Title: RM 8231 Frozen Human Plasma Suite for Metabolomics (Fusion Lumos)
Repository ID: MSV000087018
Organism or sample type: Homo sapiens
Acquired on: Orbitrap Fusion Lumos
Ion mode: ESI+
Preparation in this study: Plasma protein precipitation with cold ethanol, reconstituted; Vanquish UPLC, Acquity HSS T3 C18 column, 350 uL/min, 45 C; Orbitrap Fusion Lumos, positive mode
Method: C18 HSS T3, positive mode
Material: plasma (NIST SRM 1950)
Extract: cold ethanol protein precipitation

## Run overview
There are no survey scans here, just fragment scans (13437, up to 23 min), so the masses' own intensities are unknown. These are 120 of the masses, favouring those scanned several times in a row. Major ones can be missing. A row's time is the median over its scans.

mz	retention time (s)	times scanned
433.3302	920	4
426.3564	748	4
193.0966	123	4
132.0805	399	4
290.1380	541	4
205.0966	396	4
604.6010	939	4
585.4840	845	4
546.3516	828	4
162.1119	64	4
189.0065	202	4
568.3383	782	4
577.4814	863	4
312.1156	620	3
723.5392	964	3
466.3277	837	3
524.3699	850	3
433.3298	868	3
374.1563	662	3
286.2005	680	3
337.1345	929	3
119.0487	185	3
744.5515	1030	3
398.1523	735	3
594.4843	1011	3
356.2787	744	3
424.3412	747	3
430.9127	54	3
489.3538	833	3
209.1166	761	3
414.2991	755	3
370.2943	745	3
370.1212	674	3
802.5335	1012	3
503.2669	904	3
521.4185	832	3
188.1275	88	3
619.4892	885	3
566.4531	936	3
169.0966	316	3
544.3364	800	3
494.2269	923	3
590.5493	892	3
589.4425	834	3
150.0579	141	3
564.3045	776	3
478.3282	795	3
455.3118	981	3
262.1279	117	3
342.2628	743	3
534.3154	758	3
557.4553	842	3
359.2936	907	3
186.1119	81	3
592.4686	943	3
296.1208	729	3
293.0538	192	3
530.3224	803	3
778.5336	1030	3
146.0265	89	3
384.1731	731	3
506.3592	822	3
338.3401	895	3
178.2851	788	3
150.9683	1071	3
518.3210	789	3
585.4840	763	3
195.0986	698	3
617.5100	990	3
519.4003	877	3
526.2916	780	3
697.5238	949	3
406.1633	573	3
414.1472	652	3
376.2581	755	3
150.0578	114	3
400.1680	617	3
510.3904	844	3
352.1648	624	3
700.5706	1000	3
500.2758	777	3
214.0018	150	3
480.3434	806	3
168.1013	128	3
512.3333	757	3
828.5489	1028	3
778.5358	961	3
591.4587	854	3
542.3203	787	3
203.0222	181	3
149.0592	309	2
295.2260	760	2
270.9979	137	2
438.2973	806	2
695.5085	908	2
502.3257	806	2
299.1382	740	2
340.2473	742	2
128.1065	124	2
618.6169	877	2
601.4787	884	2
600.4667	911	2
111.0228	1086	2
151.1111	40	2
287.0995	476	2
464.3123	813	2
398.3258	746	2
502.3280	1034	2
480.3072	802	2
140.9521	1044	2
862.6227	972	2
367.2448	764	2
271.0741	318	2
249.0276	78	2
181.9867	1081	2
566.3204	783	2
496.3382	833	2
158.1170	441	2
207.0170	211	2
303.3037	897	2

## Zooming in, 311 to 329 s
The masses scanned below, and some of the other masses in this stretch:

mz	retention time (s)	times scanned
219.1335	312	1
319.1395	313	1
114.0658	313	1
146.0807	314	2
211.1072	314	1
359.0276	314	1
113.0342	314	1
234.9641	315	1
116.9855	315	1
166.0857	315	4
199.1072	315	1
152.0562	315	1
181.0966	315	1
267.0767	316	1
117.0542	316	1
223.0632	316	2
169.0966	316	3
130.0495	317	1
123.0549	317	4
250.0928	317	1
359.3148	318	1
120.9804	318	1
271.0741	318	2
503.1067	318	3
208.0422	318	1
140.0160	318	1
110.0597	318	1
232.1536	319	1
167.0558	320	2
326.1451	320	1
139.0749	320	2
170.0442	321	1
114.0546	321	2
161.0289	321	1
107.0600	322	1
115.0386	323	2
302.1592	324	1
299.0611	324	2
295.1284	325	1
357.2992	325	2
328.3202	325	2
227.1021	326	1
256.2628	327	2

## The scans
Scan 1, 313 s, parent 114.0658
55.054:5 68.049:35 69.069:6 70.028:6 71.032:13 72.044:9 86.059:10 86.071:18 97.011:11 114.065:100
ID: Likely formula C4H7N3O ([M+H]+, ion C4H8N3O+).

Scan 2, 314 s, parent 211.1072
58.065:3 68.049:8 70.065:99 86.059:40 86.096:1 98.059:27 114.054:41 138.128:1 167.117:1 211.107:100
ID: [M+H]+ of C10H14N2O3; a weak lead is Cyclic-Pro-hyp, O=C1C2CC(O)CN2C(=O)C2CCCN12 or something close to it. Estimated probability 0.60.
Fragment ions: 68.049 C4H6N+; 70.065 C4H8N+; 86.059 C4H8NO+; 98.059 C5H8NO+; 114.054 C5H8NO2+ loss of C5H7NO; 211.107 C10H15N2O3+ precursor

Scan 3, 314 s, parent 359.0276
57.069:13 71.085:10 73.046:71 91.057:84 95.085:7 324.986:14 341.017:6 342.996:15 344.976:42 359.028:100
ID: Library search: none. Formula: undetermined. By mass alone: 95.085 C7H11+, 71.085 C5H11+, 57.069 C4H9+.

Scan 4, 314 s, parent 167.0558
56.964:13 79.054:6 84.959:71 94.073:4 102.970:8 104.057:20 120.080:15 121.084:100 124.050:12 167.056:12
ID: Tentative composition C6H7N4O2+. Some main peaks are unassigned, so the spectrum may be mixed.

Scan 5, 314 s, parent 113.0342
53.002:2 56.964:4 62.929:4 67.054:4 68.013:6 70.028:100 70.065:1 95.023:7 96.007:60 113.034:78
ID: Tentatively Uracil, O=c1cc[nH]c(=O)[nH]1 (C4H4N2O2, [M+H]+). Estimated probability 0.61.
Fragment ions: 68.013 C3H2NO+ loss of CH3NO; 70.028 C3H4NO+ loss of HNCO; 95.023 C4H3N2O+ loss of H2O; 96.007 C4H2NO2+ loss of NH3; 113.034 C4H5N2O2+ precursor
Possible structures for C4H4N2O2 [M+H]+ (probability): Uracil, O=c1cc[nH]c(=O)[nH]1 (61%); not listed (39%)

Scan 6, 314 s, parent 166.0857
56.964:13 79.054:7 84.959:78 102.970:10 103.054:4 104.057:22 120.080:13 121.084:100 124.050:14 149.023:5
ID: Tentative composition C9H12NO2+. Some main peaks are unassigned, so the spectrum may be mixed.

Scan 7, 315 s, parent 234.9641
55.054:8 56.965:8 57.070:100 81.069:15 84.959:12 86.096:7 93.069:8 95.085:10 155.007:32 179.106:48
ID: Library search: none. Formula: undetermined. Losses from the precursor: SO3 to 155.007.

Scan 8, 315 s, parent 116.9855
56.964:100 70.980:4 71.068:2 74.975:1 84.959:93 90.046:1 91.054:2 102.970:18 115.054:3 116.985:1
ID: Reads as inorganic or metal-containing ion. Estimated probability 0.80.

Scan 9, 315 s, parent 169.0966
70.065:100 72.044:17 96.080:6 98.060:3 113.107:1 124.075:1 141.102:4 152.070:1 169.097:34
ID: [M+H]+ of C8H12N2O2, probably Cyclo(-Ala-Pro), CC1N=C(O)C2CCCN2C1=O. Estimated probability 0.71.
Fragment ions: 70.065 C4H8N+ pyrrolinium (proline/pyrrolidine immonium); 72.044 C3H6NO+ loss of C5H7NO; 96.080 C6H10N+ loss of C2H3NO2; 141.102 C7H13N2O+ loss of CO; 169.097 C8H13N2O2+ precursor
Possible structures for C8H12N2O2 [M+H]+ (probability): Cyclo(-Ala-Pro), CC1N=C(O)C2CCCN2C1=O (71%); not listed (29%)

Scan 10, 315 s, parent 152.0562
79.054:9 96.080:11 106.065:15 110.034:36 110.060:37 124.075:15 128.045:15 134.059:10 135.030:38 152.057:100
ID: Composition C5H6N5O+; not identified further.

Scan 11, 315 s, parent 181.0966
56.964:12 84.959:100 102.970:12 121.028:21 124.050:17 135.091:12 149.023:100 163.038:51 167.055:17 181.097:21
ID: Composition C9H13N2O2+; not identified further. This ion alone may not settle the call. Some main peaks are unassigned, so the spectrum may be mixed.

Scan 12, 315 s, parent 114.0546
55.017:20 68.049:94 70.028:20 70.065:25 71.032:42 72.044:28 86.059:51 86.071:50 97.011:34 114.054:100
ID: Composition C5H8NO2+; not identified further. May be an in-source fragment. Estimated probability 1.00.
Fragment ions: 55.017 C3H3O+ loss of C2H5NO; 68.049 C4H6N+ loss of CH2O2; 70.028 C3H4NO+ loss of C2H4O; 70.065 C4H8N+ loss of CO2; 72.044 C3H6NO+ loss of C2H2O; 86.059 C4H8NO+ loss of CO; 114.054 C5H8NO2+ precursor

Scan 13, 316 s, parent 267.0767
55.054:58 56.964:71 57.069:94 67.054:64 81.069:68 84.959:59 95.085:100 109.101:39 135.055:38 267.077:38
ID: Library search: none. Formula: undetermined. By mass alone: 109.101 C8H13+, 95.085 C7H11+, 81.069 C6H9+, 67.054 C5H7+, 57.069 C4H9+, 55.054 C4H7+.

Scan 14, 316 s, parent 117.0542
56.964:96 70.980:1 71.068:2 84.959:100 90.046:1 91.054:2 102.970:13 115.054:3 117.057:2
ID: Tentative composition C5H9O3+. The call may need more than this one scan. Some main peaks are unassigned, so the spectrum may be mixed.

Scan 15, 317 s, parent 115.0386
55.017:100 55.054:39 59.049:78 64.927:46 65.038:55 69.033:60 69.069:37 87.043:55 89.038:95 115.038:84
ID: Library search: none. Formula: undetermined. Losses from the precursor: CO to 87.043, CH2O2 to 69.033, C2H4O2 to 55.017. By mass alone: 87.043 C4H7O2+, 69.033 C4H5O+, 65.038 C5H5+, 59.049 C3H7O+, 55.054 C4H7+, 55.017 C3H3O+.

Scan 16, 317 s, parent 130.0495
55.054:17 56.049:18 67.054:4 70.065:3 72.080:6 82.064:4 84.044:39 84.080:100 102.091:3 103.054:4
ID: Likely formula C5H7NO3 ([M+H]+, ion C5H8NO3+). Some main peaks are unassigned, so the spectrum may be mixed.

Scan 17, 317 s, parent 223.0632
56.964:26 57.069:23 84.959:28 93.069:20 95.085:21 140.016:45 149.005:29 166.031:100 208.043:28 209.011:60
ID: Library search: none. Formula: undetermined. By mass alone: 95.085 C7H11+, 93.069 C7H9+, 57.069 C4H9+.

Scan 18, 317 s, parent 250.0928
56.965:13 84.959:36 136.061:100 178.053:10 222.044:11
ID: Tentative composition C10H12N5O3+. Estimated probability 0.68.
Fragment ions: 136.061 C5H6N5+
Possible structures for C10H11N5O3 [M+H]+ (probability): Nc1ncnc2c1ncn2C1OC(CO)C2OC21 (22%); 2-(6-aminopurin-9-yl)-5-methylideneoxolane-3,4-diol, C=C1OC(n2cnc3c(N)ncnc32)C(O)C1O (3%); not listed (75%)

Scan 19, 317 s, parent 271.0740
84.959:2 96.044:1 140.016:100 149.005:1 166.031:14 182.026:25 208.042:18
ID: [M+H]+ of C11H14N2O4S, probably 3-(Cystein-S-yl)paracetamol, CC(=O)Nc1ccc(O)c(SCC(N)C(=O)O)c1. Estimated probability 0.74. Class: Carboxylic acids and derivatives.
Fragment ions: 140.016 C6H6NOS+; 166.031 C8H8NOS+; 182.026 C8H8NO2S+ (piece *Sc1cc(NC(C)=O)ccc1O); 208.042 C10H10NO2S+ loss of CH5NO2
Possible structures for C11H14N2O4S [M+H]+ (probability): 3-(Cystein-S-yl)paracetamol, CC(=O)Nc1ccc(O)c(SCC(N)C(=O)O)c1 (74%); CC(=O)Nc1ccc(O)cc1SCC(N)C(=O)O (4%); not listed (22%)

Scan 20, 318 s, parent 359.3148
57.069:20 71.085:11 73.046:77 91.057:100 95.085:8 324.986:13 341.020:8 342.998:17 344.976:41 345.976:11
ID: Composition C21H43O4+; not identified further. Some main peaks are unassigned, so the spectrum may be mixed.

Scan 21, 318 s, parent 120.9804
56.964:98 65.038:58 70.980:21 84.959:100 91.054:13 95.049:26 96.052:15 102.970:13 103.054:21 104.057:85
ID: Reads as calcium adduct ion (CaCH5O4+). Estimated probability 0.69.

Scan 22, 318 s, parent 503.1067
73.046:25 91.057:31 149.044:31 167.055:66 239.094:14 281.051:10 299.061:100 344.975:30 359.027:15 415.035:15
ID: Reads as siloxane background ion. Estimated probability 0.95.

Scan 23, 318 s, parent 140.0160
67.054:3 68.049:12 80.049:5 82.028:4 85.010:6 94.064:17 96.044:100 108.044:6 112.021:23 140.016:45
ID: Composition C6H6NOS+; not identified further. Estimated probability 1.00.
Fragment ions: 68.049 C4H6N+ loss of C2OS; 80.049 C5H6N+ loss of COS; 85.010 C4H5S+ loss of C2HNO; 96.044 C5H6NO+ loss of CS; 108.044 C6H6NO+ loss of S; 112.021 C5H6NS+ loss of CO; 140.016 C6H6NOS+ precursor

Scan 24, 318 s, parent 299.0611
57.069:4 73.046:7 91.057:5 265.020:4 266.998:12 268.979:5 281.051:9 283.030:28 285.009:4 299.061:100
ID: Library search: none. Formula: undetermined. By mass alone: 57.069 C4H9+.

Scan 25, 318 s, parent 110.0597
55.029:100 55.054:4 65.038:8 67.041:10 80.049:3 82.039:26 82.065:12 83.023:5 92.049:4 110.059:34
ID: Likely formula C6H7NO ([M+H]+, ion C6H8NO+). Some main peaks are unassigned, so the spectrum may be mixed.

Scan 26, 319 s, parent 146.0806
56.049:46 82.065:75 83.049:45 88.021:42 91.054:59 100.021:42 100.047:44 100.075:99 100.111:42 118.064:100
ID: Tentative composition C6H12NO3+. Estimated probability 0.51.
Fragment ions: 56.049 C3H6N+ loss of C3H6O3; 82.065 C5H8N+ loss of CH2O2 + H2O; 83.049 C5H7O+ loss of CH5NO2; 100.075 C5H10NO+ loss of CH2O2

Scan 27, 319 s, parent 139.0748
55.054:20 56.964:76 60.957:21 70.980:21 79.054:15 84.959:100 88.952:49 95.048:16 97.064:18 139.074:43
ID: Tentative composition C8H11O2+. Some main peaks are unassigned, so the spectrum may be mixed.

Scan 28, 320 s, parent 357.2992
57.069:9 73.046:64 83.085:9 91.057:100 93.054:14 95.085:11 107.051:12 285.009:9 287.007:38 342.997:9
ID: Tentative composition C21H41O4+. Some main peaks are unassigned, so the spectrum may be mixed.

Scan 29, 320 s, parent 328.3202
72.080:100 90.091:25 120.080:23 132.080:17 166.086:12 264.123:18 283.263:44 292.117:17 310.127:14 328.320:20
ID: Composition C20H42NO2+; not identified further.

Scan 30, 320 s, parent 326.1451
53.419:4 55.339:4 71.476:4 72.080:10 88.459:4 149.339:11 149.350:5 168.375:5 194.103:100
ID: Tentative composition C13H20N5O5+. A better scan would help confirm this. Estimated probability 0.69.
Fragment ions: 72.080 C4H10N+; 194.103 C8H12N5O+
Possible structures (probability): OCCCNc1ncnc2c1ncn2C1OC(CO)C(O)C1O as [M+H]+ (11%); CN(C)c1nc2c(c(=O)[nH]1)n(C)c[n+]2C1OC(CO)C(O)C1O as [M]+ (5%); CC(CO)Nc1ncnc2c1ncn2C1OC(CO)C(O)C1O as [M+H]+ (4%); not listed (80%)

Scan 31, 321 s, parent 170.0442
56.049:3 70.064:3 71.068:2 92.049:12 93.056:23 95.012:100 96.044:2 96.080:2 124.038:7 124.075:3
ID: [M+H]+ of C7H7NO4, probably N-(2-furoyl)glycine, O=C(O)CNC(=O)c1ccco1. Estimated probability 0.72. Class: Carboxylic acids and derivatives.
Fragment ions: 92.049 C6H6N+ loss of CH2O4; 95.012 C5H3O2+ (piece *C(=O)c1ccco1); 124.038 C6H6NO2+ loss of CH2O2
Possible structures for C7H7NO4 [M+H]+ (probability): N-(2-furoyl)glycine, O=C(O)CNC(=O)c1ccco1 (72%); not listed (28%)

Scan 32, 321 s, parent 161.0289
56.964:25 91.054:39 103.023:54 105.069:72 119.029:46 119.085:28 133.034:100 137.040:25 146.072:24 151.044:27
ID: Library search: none. Formula: undetermined. Losses from the precursor: CO to 133.034.

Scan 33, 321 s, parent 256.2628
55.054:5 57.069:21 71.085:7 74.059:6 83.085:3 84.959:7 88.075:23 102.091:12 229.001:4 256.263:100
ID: [M+H]+ of C16H33NO; probably Palmitamide, CCCCCCCCCCCCCCCC(N)=O or a near isomer. Estimated probability 0.78.
Fragment ions: 55.054 C4H7+; 57.069 C4H9+; 71.085 C5H11+; 74.059 C3H8NO+; 83.085 C6H11+; 88.075 C4H10NO+; 102.091 C5H12NO+; 256.263 C16H34NO+ precursor
Possible structures for C16H33NO [M+H]+ (probability): Palmitamide, CCCCCCCCCCCCCCCC(N)=O (45%); not listed (55%)

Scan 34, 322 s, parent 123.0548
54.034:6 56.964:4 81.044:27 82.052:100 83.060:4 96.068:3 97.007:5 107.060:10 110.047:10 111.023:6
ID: Composition C6H7N2O+; not identified further. Estimated probability 0.97.
Fragment ions: 54.034 C3H4N+ loss of C3H3NO; 81.044 C4H5N2+ loss of C2H2O; 110.047 C5H6N2O+•

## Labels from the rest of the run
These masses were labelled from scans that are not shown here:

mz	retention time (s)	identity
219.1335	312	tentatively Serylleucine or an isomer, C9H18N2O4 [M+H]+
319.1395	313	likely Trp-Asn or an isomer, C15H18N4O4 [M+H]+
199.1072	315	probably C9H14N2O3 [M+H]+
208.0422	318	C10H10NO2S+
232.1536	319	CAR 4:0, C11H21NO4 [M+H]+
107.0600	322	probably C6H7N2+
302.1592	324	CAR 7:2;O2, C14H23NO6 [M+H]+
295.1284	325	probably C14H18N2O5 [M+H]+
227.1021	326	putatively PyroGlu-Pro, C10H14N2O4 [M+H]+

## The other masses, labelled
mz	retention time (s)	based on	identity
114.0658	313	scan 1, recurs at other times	probably C4H7N3O [M+H]+ (perhaps background, or a peak's tail)
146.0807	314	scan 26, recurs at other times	tentatively C6H12NO3+ (perhaps background, or a peak's tail)
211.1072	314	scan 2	tentatively Cyclic-Pro-hyp or an isomer, C10H14N2O3 [M+H]+
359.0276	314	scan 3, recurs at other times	unknown (perhaps background, or a peak's tail)
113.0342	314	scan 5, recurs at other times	tentatively Uracil, C4H4N2O2 [M+H]+ (perhaps background, or a peak's tail)
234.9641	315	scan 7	unknown
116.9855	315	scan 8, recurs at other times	probably an inorganic or metal-containing ion (perhaps background, or a peak's tail)
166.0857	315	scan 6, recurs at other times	tentatively C9H12NO2+ (the spectrum may be mixed) (perhaps background, or a peak's tail)
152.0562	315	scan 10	probably C5H6N5O+
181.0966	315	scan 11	probably C9H13N2O2+ (the spectrum may be mixed)
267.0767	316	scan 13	unknown
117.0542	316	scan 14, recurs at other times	tentatively C5H9O3+ (the spectrum may be mixed) (perhaps background, or a peak's tail)
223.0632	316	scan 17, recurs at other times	unknown (perhaps background, or a peak's tail)
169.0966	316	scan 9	likely Cyclo(-Ala-Pro), C8H12N2O2 [M+H]+
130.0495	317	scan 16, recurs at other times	probably C5H7NO3 [M+H]+ (the spectrum may be mixed) (perhaps background, or a peak's tail)
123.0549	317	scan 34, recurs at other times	C6H7N2O+ (perhaps background, or a peak's tail)
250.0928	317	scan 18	tentatively C10H12N5O3+
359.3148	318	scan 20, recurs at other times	probably C21H43O4+ (the spectrum may be mixed) (perhaps background, or a peak's tail)
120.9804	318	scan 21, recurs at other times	probably a calcium adduct ion (perhaps background, or a peak's tail)
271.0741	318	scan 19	likely 3-(Cystein-S-yl)paracetamol, C11H14N2O4S [M+H]+
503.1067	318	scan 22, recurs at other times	probably a siloxane background ion (perhaps background, or a peak's tail)
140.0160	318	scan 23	C6H6NOS+
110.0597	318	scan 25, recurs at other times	probably C6H7NO [M+H]+ (the spectrum may be mixed) (perhaps background, or a peak's tail)
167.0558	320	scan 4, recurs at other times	tentatively C6H7N4O2+ (the spectrum may be mixed) (perhaps background, or a peak's tail)
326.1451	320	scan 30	tentatively C13H20N5O5+
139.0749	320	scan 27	tentatively C8H11O2+ (the spectrum may be mixed)
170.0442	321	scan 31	likely N-(2-furoyl)glycine, C7H7NO4 [M+H]+
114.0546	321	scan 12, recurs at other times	C5H8NO2+ (perhaps background, or a peak's tail)
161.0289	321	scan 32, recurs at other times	unknown (perhaps background, or a peak's tail)
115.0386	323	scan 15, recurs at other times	unknown (perhaps background, or a peak's tail)
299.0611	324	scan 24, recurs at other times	unknown (perhaps background, or a peak's tail)
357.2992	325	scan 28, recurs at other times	tentatively C21H41O4+ (the spectrum may be mixed) (perhaps background, or a peak's tail)
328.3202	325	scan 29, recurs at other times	probably C20H42NO2+ (perhaps background, or a peak's tail)
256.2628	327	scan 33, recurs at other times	likely Palmitamide or an isomer, C16H33NO [M+H]+, usually a lab contaminant (perhaps background, or a peak's tail)